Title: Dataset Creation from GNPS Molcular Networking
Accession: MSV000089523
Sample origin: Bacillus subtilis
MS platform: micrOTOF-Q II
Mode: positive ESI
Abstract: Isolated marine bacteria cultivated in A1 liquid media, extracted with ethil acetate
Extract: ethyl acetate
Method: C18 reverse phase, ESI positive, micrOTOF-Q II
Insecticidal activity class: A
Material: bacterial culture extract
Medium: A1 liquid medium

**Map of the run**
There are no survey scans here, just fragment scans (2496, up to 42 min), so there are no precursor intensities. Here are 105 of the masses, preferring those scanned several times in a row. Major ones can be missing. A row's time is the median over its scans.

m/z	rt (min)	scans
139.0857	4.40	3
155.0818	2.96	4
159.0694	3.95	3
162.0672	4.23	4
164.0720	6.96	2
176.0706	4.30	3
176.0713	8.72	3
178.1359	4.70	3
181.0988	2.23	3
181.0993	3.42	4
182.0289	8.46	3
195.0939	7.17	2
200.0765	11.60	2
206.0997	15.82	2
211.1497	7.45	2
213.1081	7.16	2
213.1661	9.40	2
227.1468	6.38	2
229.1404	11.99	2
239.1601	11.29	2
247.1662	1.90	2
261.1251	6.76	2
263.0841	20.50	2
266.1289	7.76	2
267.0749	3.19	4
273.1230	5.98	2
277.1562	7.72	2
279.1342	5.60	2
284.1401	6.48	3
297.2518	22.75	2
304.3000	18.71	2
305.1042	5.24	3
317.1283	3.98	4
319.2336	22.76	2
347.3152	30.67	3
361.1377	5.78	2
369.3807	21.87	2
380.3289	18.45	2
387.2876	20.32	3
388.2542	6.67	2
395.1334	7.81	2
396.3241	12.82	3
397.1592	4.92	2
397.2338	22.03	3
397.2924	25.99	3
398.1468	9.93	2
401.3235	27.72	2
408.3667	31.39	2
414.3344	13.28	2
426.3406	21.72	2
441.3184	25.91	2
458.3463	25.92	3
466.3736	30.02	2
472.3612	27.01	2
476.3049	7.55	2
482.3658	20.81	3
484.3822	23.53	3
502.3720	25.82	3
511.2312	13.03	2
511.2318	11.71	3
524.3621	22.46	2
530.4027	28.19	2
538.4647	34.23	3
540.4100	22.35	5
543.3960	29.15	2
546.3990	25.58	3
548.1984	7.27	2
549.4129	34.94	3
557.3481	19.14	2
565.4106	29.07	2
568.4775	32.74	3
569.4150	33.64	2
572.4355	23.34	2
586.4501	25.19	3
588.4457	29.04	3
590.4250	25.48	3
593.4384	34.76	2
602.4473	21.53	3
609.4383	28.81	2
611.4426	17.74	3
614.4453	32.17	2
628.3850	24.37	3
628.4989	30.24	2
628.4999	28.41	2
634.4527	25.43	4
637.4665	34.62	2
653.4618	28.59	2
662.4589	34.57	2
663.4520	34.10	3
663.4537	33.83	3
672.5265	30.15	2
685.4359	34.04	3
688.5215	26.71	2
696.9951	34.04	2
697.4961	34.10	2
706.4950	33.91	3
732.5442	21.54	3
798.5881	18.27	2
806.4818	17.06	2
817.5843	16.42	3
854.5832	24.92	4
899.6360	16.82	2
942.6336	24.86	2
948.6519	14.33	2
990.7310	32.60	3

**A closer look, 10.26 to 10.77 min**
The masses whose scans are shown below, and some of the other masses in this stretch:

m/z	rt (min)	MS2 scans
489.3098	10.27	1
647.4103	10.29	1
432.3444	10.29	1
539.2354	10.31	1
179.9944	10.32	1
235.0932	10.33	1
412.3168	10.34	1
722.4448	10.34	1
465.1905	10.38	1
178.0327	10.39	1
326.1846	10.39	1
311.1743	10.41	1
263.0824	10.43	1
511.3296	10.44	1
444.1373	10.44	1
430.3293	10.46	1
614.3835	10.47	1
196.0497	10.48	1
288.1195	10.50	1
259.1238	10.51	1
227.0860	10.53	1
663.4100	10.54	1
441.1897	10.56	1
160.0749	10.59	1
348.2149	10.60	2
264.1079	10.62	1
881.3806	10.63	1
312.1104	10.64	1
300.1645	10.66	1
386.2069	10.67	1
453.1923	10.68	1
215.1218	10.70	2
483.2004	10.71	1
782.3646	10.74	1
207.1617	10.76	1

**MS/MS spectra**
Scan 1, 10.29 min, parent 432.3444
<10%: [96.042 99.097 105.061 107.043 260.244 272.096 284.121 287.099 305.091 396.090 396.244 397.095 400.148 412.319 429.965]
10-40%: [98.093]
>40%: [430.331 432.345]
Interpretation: Candidate ion formulas, none certain: C22H46N3O5+, score 0.33.

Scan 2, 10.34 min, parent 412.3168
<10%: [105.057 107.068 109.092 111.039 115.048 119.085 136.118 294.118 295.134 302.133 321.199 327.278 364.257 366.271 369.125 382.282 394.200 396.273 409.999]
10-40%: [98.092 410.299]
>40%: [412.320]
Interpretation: Precursor loses C2H6O to 366.271. Small ions: 115.048 C4H7N2O2+, 107.068 C4H11O3+.

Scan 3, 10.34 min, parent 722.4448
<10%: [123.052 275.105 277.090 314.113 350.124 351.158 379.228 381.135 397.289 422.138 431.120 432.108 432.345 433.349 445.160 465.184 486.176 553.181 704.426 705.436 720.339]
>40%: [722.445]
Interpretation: Precursor loses H2O to 704.426. Tentative composition C39H64NO11+. A better scan would help confirm this.
Structure candidates for C39H63NO11 [M+H]+, most likely first:
  beta2-Solanine, CC1CCC2C(C)C3C(CC4C5CC=C6CC(OC7OC(CO)C(O)C(OC8OC(CO)C(O)C(O)C8O)C7O)CCC6(C)C5CCC43C)N2C1, p=29%
  CC1CCC2(NC1)OC1CC3C4CC=C5CC(C6(OC7OC(CO)C(O)C(O)C7O)OC(C)C(O)C(O)C6O)CCC5(C)C4CCC3(C)C1C2C, p=4%
  not listed, p=67%

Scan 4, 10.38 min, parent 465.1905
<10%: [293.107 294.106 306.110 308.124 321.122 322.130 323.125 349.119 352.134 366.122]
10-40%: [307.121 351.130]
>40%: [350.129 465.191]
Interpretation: Reads as metal adduct ion.

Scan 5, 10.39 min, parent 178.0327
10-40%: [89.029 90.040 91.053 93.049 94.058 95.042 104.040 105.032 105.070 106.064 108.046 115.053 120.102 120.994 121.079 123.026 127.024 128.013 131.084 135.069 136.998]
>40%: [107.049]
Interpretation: Candidate ion formulas, none certain: C9H8NOS+, score 0.63. If right, neutral C9H7NOS, [M+H]+.

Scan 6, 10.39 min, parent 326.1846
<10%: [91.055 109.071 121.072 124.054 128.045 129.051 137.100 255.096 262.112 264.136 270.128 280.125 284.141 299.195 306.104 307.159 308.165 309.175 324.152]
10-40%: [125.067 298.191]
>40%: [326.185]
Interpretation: Unknown.

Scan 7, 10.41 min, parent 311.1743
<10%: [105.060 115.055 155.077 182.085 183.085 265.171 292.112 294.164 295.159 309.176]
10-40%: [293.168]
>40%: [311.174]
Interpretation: Tentative composition C19H23N2O2+. A better scan would help confirm this.

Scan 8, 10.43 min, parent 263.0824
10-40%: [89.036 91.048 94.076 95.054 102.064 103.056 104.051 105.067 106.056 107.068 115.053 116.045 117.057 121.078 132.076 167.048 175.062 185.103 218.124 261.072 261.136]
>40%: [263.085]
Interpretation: Small ions: 107.068 C4H11O3+, 102.064 C3H8N3O+.

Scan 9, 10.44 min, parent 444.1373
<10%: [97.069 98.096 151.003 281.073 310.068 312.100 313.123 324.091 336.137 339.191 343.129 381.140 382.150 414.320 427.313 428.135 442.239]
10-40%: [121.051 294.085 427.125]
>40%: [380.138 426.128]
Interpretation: Precursor loses H2O to 426.128.

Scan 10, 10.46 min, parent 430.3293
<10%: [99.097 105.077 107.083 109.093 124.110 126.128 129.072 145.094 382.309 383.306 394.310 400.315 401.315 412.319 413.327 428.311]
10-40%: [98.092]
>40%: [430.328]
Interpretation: Precursor loses H2O to 412.319, CH2O to 400.315.

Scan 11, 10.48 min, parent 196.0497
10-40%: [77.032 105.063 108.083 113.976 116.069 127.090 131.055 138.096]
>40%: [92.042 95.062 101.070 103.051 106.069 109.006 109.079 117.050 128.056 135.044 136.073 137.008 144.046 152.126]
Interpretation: Small ions: 116.069 C5H10NO2+, 101.070 C4H9N2O+.

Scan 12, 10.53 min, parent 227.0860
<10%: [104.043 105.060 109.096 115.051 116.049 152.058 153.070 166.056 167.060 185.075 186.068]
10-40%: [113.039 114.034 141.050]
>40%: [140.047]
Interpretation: Candidate ion formulas, none certain: C10H15N2O2S+, score 0.17.

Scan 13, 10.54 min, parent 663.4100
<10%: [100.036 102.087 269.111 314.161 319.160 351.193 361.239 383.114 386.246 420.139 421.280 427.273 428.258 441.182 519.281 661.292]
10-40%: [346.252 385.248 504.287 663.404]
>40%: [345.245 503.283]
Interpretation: Tentative composition C33H55N6O8+.

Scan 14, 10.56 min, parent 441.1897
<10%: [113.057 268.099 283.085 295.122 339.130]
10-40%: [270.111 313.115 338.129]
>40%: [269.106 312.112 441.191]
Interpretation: Unknown.

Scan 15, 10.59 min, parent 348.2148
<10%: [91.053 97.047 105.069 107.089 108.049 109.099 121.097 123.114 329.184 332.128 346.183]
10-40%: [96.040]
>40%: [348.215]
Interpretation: The ion is C18H31NNaO4+.

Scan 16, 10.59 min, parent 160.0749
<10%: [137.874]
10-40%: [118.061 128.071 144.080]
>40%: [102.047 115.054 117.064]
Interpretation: Precursor loses CH3NO to 115.054. Tentative composition C10H10NO+.

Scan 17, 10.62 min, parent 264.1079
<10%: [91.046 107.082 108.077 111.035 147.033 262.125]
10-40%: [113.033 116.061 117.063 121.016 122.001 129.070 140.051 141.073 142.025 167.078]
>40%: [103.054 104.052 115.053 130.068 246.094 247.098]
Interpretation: Precursor loses H2O to 246.094. Candidate ion formulas, none certain: C11H22NO2S2+, score 0.12.

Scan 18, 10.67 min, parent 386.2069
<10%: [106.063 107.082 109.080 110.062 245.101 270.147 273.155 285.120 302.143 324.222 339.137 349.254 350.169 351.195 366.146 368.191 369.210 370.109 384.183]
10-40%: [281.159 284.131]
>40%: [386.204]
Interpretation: No confident match or formula.

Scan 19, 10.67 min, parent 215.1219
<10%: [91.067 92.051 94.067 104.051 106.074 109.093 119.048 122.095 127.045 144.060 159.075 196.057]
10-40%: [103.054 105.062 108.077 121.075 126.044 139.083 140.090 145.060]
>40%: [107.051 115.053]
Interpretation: Precursor loses C2H5NO2 to 140.090. Candidate ion formulas, none certain: C10H19N2OS+, score 0.14.

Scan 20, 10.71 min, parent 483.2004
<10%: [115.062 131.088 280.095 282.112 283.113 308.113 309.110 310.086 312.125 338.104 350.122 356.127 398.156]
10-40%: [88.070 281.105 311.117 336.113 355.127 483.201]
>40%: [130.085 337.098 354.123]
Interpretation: Assigned product ions: 336.113 C22H14N3O+, 311.117 C21H15N2O+, 280.095 C17H14NO3+, 130.085 C6H12NO2+. [M+H]+ of C28H26N4O4; a weak lead is 7-Hydroxystaurosporine, CNC1CC2OC(C)(C1OC)n1c3ccccc3c3c4c(c5c6ccccc6n2c5c31)C(=O)NC4O or something close to it.
Structure candidates for C28H26N4O4 [M+H]+, most likely first:
  7-Hydroxystaurosporine, CNC1CC2OC(C)(C1OC)n1c3ccccc3c3c4c(c5c6ccccc6n2c5c31)C(=O)NC4O, p=18%
  5'-Hydroxy-staurosporine, CNC1C(O)C2OC(C)(C1OC)n1c3ccccc3c3c4c(c5c6ccccc6n2c5c31)C(=O)NC4, p=8%
  CNC1CC2OC(C)(C1CO)n1c3ccccc3c3c4c(c5c6ccccc6n2c5c31)C(=O)NC4O, p=3%
  CNC1CC2OC(C)(C1OC)n1c3ccc(O)cc3c3c4c(c5c6ccccc6n2c5c31)C(=O)NC4, p=3%
  not listed, p=68%

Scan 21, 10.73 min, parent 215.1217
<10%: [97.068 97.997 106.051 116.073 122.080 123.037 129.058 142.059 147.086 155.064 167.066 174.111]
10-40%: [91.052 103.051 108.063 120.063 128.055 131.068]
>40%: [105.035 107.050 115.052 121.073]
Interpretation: Small ions: 122.080 C4H12NO3+, 108.063 C3H10NO3+.

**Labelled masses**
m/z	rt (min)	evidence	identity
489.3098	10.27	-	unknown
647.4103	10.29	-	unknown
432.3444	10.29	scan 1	unknown
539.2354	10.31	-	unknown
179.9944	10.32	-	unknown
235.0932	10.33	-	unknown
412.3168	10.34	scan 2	unknown
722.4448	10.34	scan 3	tentatively C39H64NO11+
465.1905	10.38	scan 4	probably a metal adduct ion
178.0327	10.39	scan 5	unknown
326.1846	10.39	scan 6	unknown
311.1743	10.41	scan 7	tentatively C19H23N2O2+
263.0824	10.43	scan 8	unknown
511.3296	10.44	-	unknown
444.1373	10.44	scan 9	unknown
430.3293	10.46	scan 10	unknown
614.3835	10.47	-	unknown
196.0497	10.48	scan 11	unknown
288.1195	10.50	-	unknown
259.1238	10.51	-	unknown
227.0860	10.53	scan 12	unknown
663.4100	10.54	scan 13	tentatively C33H55N6O8+
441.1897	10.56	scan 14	unknown
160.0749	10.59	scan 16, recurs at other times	tentatively C10H10NO+ (perhaps background, or a peak's tail)
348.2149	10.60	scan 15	C18H31NNaO4+
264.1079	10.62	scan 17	unknown
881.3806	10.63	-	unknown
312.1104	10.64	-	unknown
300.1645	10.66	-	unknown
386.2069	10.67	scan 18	unknown
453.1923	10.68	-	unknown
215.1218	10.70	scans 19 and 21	unknown
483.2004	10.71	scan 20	tentatively 7-Hydroxystaurosporine or an isomer, C28H26N4O4 [M+H]+
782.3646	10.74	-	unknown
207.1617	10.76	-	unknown